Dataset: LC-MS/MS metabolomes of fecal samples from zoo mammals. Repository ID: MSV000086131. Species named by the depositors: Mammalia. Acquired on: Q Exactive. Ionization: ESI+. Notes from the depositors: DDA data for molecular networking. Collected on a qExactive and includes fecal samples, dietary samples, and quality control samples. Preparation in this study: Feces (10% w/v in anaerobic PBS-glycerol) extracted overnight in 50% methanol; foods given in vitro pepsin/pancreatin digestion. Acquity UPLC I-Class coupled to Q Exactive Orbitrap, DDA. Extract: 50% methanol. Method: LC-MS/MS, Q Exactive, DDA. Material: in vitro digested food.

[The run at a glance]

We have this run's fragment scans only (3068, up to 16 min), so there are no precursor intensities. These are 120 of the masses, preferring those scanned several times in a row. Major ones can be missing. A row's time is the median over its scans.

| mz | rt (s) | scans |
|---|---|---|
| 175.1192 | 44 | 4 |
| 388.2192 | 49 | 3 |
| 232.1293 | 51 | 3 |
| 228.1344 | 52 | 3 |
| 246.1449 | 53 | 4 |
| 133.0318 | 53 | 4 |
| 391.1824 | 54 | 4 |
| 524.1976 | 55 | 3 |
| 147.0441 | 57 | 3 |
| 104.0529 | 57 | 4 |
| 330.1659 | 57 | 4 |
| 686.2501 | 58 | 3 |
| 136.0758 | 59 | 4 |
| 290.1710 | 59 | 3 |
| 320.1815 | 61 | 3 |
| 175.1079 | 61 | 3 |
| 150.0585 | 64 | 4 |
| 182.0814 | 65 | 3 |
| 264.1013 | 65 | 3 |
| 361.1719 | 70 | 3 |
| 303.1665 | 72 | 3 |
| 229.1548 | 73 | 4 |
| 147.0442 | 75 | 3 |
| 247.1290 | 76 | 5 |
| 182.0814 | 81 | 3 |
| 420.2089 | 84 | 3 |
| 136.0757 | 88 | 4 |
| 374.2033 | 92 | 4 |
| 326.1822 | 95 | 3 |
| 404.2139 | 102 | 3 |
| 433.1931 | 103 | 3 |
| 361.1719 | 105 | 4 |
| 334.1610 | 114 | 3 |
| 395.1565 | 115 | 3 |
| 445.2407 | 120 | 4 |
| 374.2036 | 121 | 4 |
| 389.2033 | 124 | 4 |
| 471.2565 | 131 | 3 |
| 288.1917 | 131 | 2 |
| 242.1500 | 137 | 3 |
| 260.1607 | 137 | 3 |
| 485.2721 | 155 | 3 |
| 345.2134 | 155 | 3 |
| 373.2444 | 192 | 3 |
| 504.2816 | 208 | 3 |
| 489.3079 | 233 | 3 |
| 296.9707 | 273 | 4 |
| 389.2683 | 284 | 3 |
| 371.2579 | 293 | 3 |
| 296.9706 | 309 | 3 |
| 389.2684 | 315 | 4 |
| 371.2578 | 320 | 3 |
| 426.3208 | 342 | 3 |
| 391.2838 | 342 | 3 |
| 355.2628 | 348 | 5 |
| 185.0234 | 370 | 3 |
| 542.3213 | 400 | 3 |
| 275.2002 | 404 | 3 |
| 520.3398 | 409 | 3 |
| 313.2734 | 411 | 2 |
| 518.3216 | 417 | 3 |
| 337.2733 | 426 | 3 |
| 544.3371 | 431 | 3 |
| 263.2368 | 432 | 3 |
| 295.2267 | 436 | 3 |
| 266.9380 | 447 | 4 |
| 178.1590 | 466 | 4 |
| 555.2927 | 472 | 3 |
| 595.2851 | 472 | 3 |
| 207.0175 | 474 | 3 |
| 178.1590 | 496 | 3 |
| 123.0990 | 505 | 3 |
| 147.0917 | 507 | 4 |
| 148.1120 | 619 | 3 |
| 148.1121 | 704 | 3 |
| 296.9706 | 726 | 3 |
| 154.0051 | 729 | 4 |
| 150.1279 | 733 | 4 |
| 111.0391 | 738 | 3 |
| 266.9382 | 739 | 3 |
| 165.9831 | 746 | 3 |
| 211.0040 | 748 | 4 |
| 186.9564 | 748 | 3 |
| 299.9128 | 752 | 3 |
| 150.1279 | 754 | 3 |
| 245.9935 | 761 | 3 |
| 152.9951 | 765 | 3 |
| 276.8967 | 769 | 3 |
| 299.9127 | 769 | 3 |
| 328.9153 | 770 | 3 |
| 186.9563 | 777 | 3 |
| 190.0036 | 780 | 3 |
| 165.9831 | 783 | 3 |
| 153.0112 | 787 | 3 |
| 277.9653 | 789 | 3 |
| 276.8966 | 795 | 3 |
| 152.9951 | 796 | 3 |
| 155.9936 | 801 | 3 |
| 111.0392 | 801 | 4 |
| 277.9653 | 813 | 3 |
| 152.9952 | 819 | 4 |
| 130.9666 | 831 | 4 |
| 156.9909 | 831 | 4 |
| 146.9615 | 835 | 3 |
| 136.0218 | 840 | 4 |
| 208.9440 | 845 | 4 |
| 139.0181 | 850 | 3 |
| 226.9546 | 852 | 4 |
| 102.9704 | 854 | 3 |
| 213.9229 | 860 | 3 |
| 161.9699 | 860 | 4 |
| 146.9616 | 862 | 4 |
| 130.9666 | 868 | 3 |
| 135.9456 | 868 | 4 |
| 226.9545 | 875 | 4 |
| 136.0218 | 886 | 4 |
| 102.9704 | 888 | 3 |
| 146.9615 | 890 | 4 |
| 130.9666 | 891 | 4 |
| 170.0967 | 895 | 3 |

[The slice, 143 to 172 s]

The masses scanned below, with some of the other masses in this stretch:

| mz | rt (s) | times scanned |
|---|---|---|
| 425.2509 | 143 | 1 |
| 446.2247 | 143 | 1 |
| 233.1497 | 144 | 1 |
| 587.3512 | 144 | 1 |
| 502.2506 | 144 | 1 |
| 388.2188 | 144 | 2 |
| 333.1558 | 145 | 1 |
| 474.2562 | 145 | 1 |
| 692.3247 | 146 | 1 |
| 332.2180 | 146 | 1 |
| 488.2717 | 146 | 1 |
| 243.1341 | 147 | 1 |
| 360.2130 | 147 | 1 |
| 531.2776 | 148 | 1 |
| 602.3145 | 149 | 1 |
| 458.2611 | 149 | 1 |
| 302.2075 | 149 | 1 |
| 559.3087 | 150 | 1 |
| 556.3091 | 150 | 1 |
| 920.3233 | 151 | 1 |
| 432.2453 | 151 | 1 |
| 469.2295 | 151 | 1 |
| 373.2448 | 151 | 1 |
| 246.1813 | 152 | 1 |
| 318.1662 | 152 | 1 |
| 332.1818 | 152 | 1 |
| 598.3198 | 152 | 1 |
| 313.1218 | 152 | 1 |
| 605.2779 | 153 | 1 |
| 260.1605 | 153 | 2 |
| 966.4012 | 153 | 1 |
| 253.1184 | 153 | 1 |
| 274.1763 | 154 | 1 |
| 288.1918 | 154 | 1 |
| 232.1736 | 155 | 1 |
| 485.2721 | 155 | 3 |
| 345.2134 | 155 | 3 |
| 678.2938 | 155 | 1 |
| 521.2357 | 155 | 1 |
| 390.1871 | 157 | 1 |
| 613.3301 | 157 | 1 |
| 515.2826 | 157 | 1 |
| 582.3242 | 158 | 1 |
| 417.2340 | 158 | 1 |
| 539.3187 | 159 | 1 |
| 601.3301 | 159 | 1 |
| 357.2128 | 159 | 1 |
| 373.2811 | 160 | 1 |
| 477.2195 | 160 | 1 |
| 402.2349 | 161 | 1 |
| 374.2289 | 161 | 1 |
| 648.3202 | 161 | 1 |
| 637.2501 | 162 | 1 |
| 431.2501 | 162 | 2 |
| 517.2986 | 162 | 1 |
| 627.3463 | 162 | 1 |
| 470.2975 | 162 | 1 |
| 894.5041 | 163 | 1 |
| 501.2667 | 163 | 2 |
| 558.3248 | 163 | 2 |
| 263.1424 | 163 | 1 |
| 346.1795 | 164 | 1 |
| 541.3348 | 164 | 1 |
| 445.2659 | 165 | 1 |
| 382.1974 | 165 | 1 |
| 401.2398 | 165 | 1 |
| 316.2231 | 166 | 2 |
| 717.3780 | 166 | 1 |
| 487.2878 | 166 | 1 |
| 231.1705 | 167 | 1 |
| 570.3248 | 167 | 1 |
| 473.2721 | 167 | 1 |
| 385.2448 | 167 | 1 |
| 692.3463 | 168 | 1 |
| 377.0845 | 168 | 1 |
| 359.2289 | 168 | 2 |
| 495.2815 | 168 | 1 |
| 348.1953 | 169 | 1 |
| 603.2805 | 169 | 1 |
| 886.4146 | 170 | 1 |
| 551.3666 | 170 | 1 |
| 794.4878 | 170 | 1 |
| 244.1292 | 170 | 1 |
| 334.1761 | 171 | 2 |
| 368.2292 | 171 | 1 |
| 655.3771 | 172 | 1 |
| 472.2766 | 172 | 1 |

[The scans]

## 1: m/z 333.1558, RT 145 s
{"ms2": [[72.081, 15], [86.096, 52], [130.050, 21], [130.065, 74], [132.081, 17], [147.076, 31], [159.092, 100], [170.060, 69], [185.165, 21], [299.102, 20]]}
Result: Assigned product ions: 170.060 C11H8NO+, 159.092 C10H11N2+, 147.076 C5H11N2O3+, 130.065 C9H8N+, 130.050 C5H8NO3+, 86.096 C5H12N+. [M+H]+ of C16H20N4O4; a weak lead is tryptophylglutamine, NC(=O)CCC(NC(=O)C(N)Cc1c[nH]c2ccccc12)C(=O)O or something close to it. Confidence 0.54. Class: Carboxylic acids and derivatives.

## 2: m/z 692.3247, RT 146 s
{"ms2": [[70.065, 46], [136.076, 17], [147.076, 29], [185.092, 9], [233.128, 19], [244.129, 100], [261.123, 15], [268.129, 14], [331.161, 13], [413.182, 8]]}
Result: By mass alone: 147.076 C5H11N2O3+, 136.076 C8H10NO+, 70.065 C4H8N+.

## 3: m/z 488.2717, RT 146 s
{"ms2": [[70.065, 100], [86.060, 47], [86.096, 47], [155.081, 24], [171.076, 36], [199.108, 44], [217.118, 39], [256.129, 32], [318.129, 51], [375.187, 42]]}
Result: Best ion formula, uncertain: C21H38N5O8+. Confidence 0.68.
Possible structures for C21H37N5O8 [M+H]+ (probability):
- 6% CCC(C)C(N)C(=O)N1CCCC1C(=O)NC(C(=O)NC(C(=O)NCC(=O)O)C(C)O)C(C)O (in silico)
- 4% CC(NC(=O)C(N)C(C)O)C(=O)N1CCCC1C(=O)NC(C(=O)NC(C(=O)O)C(C)C)C(C)O
- 90% not listed

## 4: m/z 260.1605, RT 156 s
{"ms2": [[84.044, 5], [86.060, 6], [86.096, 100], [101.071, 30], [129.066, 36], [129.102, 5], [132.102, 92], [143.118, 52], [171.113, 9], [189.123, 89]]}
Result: Assigned ions: 132.102 C6H14NO2+, 86.096 C5H12N+. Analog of Gly-Ile (CCC(C)C(NC(=O)CN)C(=O)O); mass difference +71.0371, +C3H5NO. Formula C11H21N3O4, [M+H]+. The scaffold is a hypothesis.

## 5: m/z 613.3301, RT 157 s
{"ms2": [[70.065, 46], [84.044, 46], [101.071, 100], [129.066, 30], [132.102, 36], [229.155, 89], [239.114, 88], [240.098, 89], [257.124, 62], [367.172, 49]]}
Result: Peaks explained: 240.098 C10H14N3O4+, 101.071 C4H9N2O+. Ion C26H45N8O9+, likely [M+H]+ of C26H44N8O9; structure open. Confidence 0.99. Class: Polypeptides.
Possible structures for C26H44N8O9 [M+H]+ (probability):
- 9% CC(C)CC(NC(=O)C1CCCN1C(=O)C(CCC(N)=O)NC(=O)C(CCC(N)=O)NC(=O)C(N)CCC(N)=O)C(=O)O (in silico)
- 8% CCC(C)C(NC(=O)C1CCCN1C(=O)C(CCC(N)=O)NC(=O)C(CCC(N)=O)NC(=O)C(N)CCC(N)=O)C(=O)O (in silico)
- 83% not listed

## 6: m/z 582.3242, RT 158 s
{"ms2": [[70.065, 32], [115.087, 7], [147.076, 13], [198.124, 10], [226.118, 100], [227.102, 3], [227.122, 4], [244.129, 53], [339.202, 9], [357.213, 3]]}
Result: Fragment formulas: 244.129 C10H18N3O4+, 226.118 C10H16N3O3+, 147.076 C5H11N2O3+, 70.065 C4H8N+. Best ion formula, uncertain: C26H44N7O8+. Confidence 0.52.

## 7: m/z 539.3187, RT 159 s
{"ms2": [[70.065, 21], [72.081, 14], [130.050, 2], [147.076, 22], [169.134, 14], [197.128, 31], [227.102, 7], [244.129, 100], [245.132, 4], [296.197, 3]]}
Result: [M+H]+ of C25H42N6O7; a weak lead is CC(C)C(N)C(=O)N1CCCC1C(=O)NC(C(=O)N1CCCC1C(=O)NC(CCC(N)=O)C(=O)O)C(C)C or something close to it. Confidence 0.63. Class: Carboxylic acids and derivatives.

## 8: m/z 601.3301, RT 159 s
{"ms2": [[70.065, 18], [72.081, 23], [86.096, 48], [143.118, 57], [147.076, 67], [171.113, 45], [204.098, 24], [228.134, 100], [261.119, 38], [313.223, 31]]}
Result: Assigned product ions: 228.134 C10H18N3O3+, 147.076 C5H11N2O3+, 143.118 C7H15N2O+, 86.096 C5H12N+. Ion C25H45N8O9+, likely [M+H]+ of C25H44N8O9; structure open. Confidence 0.99. Class: Polypeptides.

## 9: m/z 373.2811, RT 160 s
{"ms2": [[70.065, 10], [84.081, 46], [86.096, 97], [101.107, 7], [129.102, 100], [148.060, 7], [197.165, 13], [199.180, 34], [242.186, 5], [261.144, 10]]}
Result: Ion C18H37N4O4+, likely [M+H]+ of C18H36N4O4; structure open. Confidence 1.00.
Possible structures for C18H36N4O4 [M+H]+ (probability):
- 8% Lys-Leu-Leu, CC(C)CC(NC(=O)C(CC(C)C)NC(=O)C(N)CCCCN)C(=O)O
- 4% Lys-Leu-Ile, CCC(C)C(NC(=O)C(CC(C)C)NC(=O)C(N)CCCCN)C(=O)O
- 4% Lys-Ile-Leu, CCC(C)C(NC(=O)C(N)CCCCN)C(=O)NC(CC(C)C)C(=O)O
- 4% Lys-Ile-Ile, CCC(C)C(NC(=O)C(NC(=O)C(N)CCCCN)C(C)CC)C(=O)O
- 80% not listed

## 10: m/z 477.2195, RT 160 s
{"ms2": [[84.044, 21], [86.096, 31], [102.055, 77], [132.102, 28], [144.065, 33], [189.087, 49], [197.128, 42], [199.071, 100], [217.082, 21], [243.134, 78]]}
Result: Fragment formulas: 243.134 C11H19N2O4+, 199.071 C8H11N2O4+, 197.128 C10H17N2O2+, 189.087 C7H13N2O4+, 144.065 C6H10NO3+, 102.055 C4H8NO2+. Best ion formula, uncertain: C19H33N4O10+. Confidence 0.65.

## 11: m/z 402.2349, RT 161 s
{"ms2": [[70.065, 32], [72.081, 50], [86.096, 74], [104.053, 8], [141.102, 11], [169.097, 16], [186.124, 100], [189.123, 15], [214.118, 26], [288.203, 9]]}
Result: Fragment formulas: 214.118 C9H16N3O3+, 186.124 C8H16N3O2+, 169.097 C8H13N2O2+, 86.096 C5H12N+, 72.081 C4H10N+, 70.065 C4H8N+. Ion C17H32N5O6+, likely [M+H]+ of C17H31N5O6; structure open. Confidence 0.96.

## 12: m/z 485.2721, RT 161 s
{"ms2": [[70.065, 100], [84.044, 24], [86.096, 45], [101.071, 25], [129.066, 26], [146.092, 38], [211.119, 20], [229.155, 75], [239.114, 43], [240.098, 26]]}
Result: Ion C21H37N6O7+, likely [M+H]+ of C21H36N6O7; structure open. Confidence 0.96. Class: Polypeptides.
Possible structures for C21H36N6O7 [M+H]+ (probability):
- 11% CCC(C)C(NC(=O)C1CCCN1C(=O)C(CCC(N)=O)NC(=O)C(N)CCC(N)=O)C(=O)O (in silico)
- 6% CC(C)CC(NC(=O)C1CCCN1C(=O)C(CCC(N)=O)NC(=O)C(N)CCC(N)=O)C(=O)O (in silico)
- 83% not listed

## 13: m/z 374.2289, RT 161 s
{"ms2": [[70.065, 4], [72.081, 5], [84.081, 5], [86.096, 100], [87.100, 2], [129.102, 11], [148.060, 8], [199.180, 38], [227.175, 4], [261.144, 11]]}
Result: [M+H]+ of C17H31N3O6; a weak lead is Ile-Ile-Glu, CCC(C)C(N)C(=O)NC(C(=O)NC(CCC(=O)O)C(=O)O)C(C)CC or something close to it. Confidence 0.51.
Possible structures for C17H31N3O6 [M+H]+ (probability):
- 17% Ile-Ile-Glu, CCC(C)C(N)C(=O)NC(C(=O)NC(CCC(=O)O)C(=O)O)C(C)CC
- 10% Leu-Leu-Glu, CC(C)CC(N)C(=O)NC(CC(C)C)C(=O)NC(CCC(=O)O)C(=O)O
- 7% Ile-Leu-Glu, CCC(C)C(N)C(=O)NC(CC(C)C)C(=O)NC(CCC(=O)O)C(=O)O
- 5% Leu-Ile-Glu, CCC(C)C(NC(=O)C(N)CC(C)C)C(=O)NC(CCC(=O)O)C(=O)O
- 61% not listed

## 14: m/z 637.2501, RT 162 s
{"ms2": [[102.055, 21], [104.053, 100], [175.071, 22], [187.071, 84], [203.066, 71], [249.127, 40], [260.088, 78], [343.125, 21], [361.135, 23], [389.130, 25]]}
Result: Ion C24H41N6O12S+, likely [M+H]+ of C24H40N6O12S; structure open. Confidence 0.97. Class: Carboxylic acids and derivatives.

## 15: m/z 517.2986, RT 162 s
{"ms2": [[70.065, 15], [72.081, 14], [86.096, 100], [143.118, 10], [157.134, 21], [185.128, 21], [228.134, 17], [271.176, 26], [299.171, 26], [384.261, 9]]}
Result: Assigned product ions: 299.171 C13H23N4O4+, 271.176 C12H23N4O3+, 86.096 C5H12N+. Best ion formula, uncertain: C22H41N6O8+. Confidence 0.62.

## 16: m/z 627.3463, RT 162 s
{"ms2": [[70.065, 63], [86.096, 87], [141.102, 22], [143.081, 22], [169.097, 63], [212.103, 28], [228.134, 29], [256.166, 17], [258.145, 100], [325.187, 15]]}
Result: By mass alone: 169.097 C8H13N2O2+, 143.081 C6H11N2O2+, 141.102 C7H13N2O+, 86.096 C5H12N+, 70.065 C4H8N+.

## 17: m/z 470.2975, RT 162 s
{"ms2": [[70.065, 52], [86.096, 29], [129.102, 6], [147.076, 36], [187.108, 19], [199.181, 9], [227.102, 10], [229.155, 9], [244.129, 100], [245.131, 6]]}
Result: Fragments: 244.129 C10H18N3O4+, 147.076 C5H11N2O3+, 70.065 C4H8N+. Ion formula C22H40N5O6+; adduct and structure open. Confidence 0.99. Class: Polypeptides.

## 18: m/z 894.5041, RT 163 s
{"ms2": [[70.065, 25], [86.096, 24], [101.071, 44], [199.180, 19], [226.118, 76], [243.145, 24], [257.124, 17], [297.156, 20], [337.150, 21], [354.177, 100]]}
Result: By mass alone: 101.071 C4H9N2O+, 86.096 C5H12N+, 70.065 C4H8N+.

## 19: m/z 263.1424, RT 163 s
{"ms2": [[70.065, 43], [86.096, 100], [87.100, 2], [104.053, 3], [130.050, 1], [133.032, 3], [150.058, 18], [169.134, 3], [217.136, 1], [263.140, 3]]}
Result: Ion C11H23N2O3S+, likely [M+H]+ of C11H22N2O3S; structure open. Confidence 0.94. Class: Carboxylic acids and derivatives.
Possible structures for C11H22N2O3S [M+H]+ (probability):
- 17% Leu-met, CSCCC(NC(=O)C(N)CC(C)C)C(=O)O
- 7% H-Ile-Met-OH, CCC(C)C(N)C(=O)NC(CCSC)C(=O)O
- 76% not listed

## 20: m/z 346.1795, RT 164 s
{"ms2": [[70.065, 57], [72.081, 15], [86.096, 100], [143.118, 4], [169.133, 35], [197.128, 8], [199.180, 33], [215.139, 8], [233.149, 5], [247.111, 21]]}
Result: Ion C15H28N3O4S+, likely [M+H]+ of C15H27N3O4S; structure open. Confidence 0.93. Class: Carboxylic acids and derivatives.
Possible structures for C15H27N3O4S [M+H]+ (probability):
- 8% Pro-Val-Met, CSCCC(NC(=O)C(NC(=O)C1CCCN1)C(C)C)C(=O)O
- 3% Pro-Met-Val, CSCCC(NC(=O)C1CCCN1)C(=O)NC(C(=O)O)C(C)C
- 89% not listed

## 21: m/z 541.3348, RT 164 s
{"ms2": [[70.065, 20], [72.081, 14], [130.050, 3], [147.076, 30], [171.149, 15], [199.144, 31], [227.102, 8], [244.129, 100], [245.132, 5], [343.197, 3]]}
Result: Ion C25H45N6O7+, likely [M+H]+ of C25H44N6O7; structure open. A better scan would help confirm this. Confidence 0.85.

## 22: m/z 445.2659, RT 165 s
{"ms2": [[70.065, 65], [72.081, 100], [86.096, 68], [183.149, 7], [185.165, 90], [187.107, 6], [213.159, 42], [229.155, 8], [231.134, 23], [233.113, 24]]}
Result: Ion C20H37N4O7+, likely [M+H]+ of C20H36N4O7; structure open. Confidence 0.97.
Possible structures for C20H36N4O7 [M+H]+ (probability):
- 9% CC(C)CC(N)C(=O)NC(C(=O)NC(C(=O)NC(CC(=O)O)C(=O)O)C(C)C)C(C)C (in silico)
- 4% CC(C)CC(NC(=O)C(N)C(C)C)C(=O)NC(C(=O)NC(CC(=O)O)C(=O)O)C(C)C (in silico)
- 87% not listed

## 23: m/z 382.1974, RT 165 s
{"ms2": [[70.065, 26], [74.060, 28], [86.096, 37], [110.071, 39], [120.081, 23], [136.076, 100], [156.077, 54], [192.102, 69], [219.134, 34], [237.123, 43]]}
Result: [M+H]+ of C18H27N3O6; a weak lead is Tyr-Thr-Val, CC(C)C(NC(=O)C(NC(=O)C(N)Cc1ccc(O)cc1)C(C)O)C(=O)O or something close to it. Confidence 0.54.

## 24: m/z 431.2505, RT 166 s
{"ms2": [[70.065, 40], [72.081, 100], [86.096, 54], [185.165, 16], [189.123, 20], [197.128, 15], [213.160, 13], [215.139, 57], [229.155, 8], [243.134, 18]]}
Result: [M+H]+ of C19H34N4O7; a weak lead is CCC(C)C(N)C(=O)NC(C)C(=O)NC(C(=O)NC(CCC(=O)O)C(=O)O)C(C)C or something close to it. Confidence 0.51.

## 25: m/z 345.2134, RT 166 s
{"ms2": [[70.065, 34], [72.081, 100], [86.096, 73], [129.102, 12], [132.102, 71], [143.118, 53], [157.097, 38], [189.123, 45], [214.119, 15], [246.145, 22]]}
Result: Peaks explained: 132.102 C6H14NO2+, 86.096 C5H12N+, 72.081 C4H10N+. Ion C15H29N4O5+, likely [M+H]+ of C15H28N4O5; structure open. Confidence 1.00. Class: Polypeptides.

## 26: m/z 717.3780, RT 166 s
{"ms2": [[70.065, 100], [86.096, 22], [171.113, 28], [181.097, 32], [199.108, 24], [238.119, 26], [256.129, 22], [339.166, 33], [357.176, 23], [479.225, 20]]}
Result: Peaks explained: 339.166 C15H23N4O5+, 181.097 C9H13N2O2+, 171.113 C8H15N2O2+, 70.065 C4H8N+. Best ion formula, uncertain: C30H53N8O12+. Confidence 0.52.

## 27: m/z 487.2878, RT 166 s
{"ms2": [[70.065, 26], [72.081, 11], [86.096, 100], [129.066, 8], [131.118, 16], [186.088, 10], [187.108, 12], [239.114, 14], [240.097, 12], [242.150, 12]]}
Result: Ion C21H39N6O7+, likely [M+H]+ of C21H38N6O7; structure open. Confidence 0.81. Class: Polypeptides.

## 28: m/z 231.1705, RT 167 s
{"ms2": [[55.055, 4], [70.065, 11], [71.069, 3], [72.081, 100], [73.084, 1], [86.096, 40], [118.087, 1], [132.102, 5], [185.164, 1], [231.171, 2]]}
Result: Fragments: 86.096 C5H12N+, 72.081 C4H10N+. Ion C11H23N2O3+, likely [M+H]+ of C11H22N2O3; structure open. Confidence 0.99.
Possible structures for C11H22N2O3 [M+H]+ (probability):
- 8% Valylleucine, CC(C)CC(NC(=O)C(N)C(C)C)C(=O)O
- 5% ValylIsoleucine, CCC(C)C(NC(=O)C(N)C(C)C)C(=O)O
- 87% not listed

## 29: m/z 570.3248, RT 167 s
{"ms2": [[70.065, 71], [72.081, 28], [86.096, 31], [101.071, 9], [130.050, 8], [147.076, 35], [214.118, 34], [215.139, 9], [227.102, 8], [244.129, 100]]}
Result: Ion C25H44N7O8+, likely [M+H]+ of C25H43N7O8; structure open. Confidence 0.74.
Possible structures for C25H43N7O8 [M+H]+ (probability):
- 11% CC(C)CC(N)C(=O)NC(CC(N)=O)C(=O)NC(C(=O)N1CCCC1C(=O)NC(CCC(N)=O)C(=O)O)C(C)C (in silico)
- 8% CCC(C)C(NC(=O)CNC(=O)CNC(=O)C(N)CCC(N)=O)C(=O)N1CCCC1C(=O)NC(C(=O)O)C(C)C
- 81% not listed

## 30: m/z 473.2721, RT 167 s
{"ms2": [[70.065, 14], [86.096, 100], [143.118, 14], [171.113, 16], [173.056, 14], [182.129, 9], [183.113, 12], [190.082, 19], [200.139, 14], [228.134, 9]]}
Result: Peaks explained: 190.082 C6H12N3O4+, 171.113 C8H15N2O2+, 86.096 C5H12N+. Best ion formula, uncertain: C20H37N6O7+. Confidence 0.70.

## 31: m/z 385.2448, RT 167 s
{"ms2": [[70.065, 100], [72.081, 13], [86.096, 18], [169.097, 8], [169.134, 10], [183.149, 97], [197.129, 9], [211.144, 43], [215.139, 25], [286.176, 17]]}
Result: Peaks explained: 215.139 C10H19N2O3+, 211.144 C11H19N2O2+, 183.149 C10H19N2O+, 70.065 C4H8N+. Ion C18H33N4O5+, likely [M+H]+ of C18H32N4O5; structure open. Confidence 0.97. Class: Polypeptides.
Possible structures for C18H32N4O5 [M+H]+ (probability):
- 14% CC(C)CC(NC(=O)C1CCCN1C(=O)C(N)C(C)C)C(=O)NCC(=O)O (in silico)
- 5% CCC(C)C(NC(=O)C1CCCN1C(=O)C(N)C(C)C)C(=O)NCC(=O)O (in silico)
- 81% not listed

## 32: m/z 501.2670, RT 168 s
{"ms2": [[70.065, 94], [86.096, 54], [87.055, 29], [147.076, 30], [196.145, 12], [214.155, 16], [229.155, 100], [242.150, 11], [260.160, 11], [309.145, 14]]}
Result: Best ion formula, uncertain: C21H37N6O8+. Confidence 0.57.

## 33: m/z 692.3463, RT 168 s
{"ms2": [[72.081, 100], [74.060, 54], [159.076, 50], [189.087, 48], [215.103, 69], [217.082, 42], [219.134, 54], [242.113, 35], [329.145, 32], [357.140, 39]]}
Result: Peaks explained: 215.103 C9H15N2O4+, 72.081 C4H10N+. Ion C28H50N7O13+, likely [M+H]+ of C28H49N7O13; structure open. Confidence 0.98.

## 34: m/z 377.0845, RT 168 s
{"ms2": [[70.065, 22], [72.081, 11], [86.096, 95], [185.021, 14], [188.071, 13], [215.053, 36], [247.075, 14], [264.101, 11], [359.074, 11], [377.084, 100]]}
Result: Losses from the precursor: H2O to 359.074. By mass alone: 86.096 C5H12N+, 72.081 C4H10N+, 70.065 C4H8N+.

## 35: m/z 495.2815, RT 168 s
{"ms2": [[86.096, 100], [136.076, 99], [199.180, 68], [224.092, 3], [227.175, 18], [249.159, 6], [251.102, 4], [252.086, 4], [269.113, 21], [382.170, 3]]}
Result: Fragment formulas: 136.076 C8H10NO+, 86.096 C5H12N+. Ion C24H39N4O7+, likely [M+H]+ of C24H38N4O7; structure open. Confidence 0.99. Class: Polypeptides.

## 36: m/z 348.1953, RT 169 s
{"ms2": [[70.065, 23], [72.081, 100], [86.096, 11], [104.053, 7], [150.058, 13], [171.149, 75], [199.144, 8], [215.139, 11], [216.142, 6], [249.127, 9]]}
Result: Fragment formulas: 171.149 C9H19N2O+, 72.081 C4H10N+. [M+H]+ of C15H29N3O4S; a weak lead is Val-Val-Met, CSCCC(NC(=O)C(NC(=O)C(N)C(C)C)C(C)C)C(=O)O or something close to it. Confidence 0.54.

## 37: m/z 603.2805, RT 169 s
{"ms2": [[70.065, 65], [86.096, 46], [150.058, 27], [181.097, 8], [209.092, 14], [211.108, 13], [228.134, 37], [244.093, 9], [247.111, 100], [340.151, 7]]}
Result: Best ion formula, uncertain: C25H43N6O9S+. Confidence 0.78.
Possible structures for C25H42N6O9S [M+H]+ (probability):
- 9% CSCCC(NC(=O)C1CCCN1C(=O)C(CCC(=O)O)NC(=O)C(CC(N)=O)NC(=O)C(N)CC(C)C)C(=O)O (in silico)
- 5% CCC(C)C(NC(=O)C(N)CC(N)=O)C(=O)NC(CCC(=O)O)C(=O)N1CCCC1C(=O)NC(CCSC)C(=O)O (in silico)
- 86% not listed

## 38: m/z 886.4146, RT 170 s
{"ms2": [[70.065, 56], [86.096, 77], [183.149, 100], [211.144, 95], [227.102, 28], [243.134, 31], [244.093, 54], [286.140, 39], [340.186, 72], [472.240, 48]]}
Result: Ion C37H60N9O16+, likely [M+H]+ of C37H59N9O16; structure open. Confidence 0.92.

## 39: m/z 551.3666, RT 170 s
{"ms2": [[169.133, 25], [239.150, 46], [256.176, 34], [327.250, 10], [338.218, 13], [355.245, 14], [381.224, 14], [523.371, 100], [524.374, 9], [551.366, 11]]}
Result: Losses from the precursor: CO to 523.371. By mass alone: 169.133 C9H17N2O+.

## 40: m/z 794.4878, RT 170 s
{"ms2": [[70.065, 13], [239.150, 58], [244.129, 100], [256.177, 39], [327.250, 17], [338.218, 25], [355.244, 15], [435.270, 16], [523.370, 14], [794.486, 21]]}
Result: By mass alone: 70.065 C4H8N+.

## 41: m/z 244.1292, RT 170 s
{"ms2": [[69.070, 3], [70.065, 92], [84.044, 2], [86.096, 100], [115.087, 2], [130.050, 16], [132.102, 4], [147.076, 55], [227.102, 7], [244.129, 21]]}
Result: Ion formula C10H18N3O4+; adduct and structure open. Confidence 1.00. Class: Carboxylic acids and derivatives.

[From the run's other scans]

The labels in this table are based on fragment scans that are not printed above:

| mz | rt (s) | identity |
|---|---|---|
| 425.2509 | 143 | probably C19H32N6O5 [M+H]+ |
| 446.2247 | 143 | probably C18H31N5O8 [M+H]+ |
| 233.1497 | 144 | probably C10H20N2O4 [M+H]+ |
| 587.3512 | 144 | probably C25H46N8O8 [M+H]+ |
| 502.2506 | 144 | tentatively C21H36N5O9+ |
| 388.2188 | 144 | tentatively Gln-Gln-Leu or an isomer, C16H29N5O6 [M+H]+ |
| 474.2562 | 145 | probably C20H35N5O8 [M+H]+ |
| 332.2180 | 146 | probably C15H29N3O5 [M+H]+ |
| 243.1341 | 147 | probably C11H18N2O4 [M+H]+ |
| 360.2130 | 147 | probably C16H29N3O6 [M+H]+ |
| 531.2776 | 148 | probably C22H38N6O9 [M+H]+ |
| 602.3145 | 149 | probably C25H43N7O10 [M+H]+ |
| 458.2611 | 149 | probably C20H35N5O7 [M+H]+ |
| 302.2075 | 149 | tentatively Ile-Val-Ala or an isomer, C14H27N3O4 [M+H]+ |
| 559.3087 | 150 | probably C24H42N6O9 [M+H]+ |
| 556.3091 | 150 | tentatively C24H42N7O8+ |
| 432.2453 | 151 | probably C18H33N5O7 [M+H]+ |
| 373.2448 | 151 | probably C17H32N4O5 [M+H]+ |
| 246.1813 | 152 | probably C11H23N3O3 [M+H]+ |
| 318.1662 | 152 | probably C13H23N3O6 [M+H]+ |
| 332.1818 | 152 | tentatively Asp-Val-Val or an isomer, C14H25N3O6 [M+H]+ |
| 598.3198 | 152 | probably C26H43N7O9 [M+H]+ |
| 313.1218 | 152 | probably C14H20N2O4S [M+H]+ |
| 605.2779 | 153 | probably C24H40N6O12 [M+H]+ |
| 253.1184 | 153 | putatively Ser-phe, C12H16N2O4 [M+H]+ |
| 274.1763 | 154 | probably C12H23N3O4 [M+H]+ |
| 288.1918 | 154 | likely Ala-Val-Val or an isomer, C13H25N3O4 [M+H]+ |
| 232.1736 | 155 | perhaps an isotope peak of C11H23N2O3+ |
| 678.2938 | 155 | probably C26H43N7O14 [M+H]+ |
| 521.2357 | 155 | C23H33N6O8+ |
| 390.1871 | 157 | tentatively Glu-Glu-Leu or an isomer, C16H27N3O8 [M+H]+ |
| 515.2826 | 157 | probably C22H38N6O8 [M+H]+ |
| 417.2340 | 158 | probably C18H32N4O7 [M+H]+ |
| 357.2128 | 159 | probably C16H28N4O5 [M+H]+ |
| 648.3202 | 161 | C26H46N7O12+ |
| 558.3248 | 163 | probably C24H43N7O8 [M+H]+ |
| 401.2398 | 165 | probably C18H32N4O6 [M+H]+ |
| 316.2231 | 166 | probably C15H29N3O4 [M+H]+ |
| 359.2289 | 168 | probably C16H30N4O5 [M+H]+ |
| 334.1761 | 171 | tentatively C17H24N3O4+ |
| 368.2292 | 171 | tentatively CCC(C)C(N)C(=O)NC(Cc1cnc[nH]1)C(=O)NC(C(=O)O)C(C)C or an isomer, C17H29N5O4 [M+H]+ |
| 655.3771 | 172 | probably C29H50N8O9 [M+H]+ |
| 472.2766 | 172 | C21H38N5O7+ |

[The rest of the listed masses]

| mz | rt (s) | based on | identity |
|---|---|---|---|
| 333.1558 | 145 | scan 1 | tentatively tryptophylglutamine or an isomer, C16H20N4O4 [M+H]+ |
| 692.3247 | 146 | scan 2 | no label |
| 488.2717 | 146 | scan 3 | tentatively C21H38N5O8+ |
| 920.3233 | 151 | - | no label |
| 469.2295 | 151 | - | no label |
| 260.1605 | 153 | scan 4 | probably C11H21N3O4 [M+H]+ |
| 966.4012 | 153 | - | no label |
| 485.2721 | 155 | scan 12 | probably C21H36N6O7 [M+H]+ |
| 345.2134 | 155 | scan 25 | probably C15H28N4O5 [M+H]+ |
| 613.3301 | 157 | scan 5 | probably C26H44N8O9 [M+H]+ |
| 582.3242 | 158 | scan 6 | tentatively C26H44N7O8+ |
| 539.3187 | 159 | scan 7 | tentatively CC(C)C(N)C(=O)N1CCCC1C(=O)NC(C(=O)N1CCCC1C(=O)NC(CCC(N)=O)C(=O)O)C(C)C or an isomer, C25H42N6O7 [M+H]+ |
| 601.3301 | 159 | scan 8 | probably C25H44N8O9 [M+H]+ |
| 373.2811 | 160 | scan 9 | probably C18H36N4O4 [M+H]+ |
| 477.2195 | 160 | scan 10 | tentatively C19H33N4O10+ |
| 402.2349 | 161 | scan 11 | probably C17H31N5O6 [M+H]+ |
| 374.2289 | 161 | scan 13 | tentatively Ile-Ile-Glu or an isomer, C17H31N3O6 [M+H]+ |
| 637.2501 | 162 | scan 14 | probably C24H40N6O12S [M+H]+ |
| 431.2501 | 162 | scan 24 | tentatively CCC(C)C(N)C(=O)NC(C)C(=O)NC(C(=O)NC(CCC(=O)O)C(=O)O)C(C)C or an isomer, C19H34N4O7 [M+H]+ |
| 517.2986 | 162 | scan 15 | tentatively C22H41N6O8+ |
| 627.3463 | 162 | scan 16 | no label |
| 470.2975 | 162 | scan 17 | C22H40N5O6+ |
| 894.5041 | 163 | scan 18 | no label |
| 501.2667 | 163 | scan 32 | tentatively C21H37N6O8+ |
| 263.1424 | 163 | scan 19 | probably C11H22N2O3S [M+H]+ |
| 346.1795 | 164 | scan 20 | probably C15H27N3O4S [M+H]+ |
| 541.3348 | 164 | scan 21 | probably C25H44N6O7 [M+H]+ |
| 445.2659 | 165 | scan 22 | probably C20H36N4O7 [M+H]+ |
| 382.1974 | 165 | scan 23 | tentatively Tyr-Thr-Val or an isomer, C18H27N3O6 [M+H]+ |
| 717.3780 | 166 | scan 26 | tentatively C30H53N8O12+ |
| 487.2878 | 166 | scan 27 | probably C21H38N6O7 [M+H]+ |
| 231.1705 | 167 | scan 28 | probably C11H22N2O3 [M+H]+ |
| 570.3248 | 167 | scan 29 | probably C25H43N7O8 [M+H]+ |
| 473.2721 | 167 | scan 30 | tentatively C20H37N6O7+ |
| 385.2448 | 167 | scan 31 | probably C18H32N4O5 [M+H]+ |
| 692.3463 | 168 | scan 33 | probably C28H49N7O13 [M+H]+ |
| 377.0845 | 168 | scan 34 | no label |
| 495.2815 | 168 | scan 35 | probably C24H38N4O7 [M+H]+ |
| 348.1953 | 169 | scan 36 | tentatively Val-Val-Met or an isomer, C15H29N3O4S [M+H]+ |
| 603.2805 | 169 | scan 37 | tentatively C25H43N6O9S+ |
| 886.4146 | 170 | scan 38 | probably C37H59N9O16 [M+H]+ |
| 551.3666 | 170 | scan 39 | no label |
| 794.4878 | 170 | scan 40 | no label |
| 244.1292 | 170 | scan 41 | C10H18N3O4+ |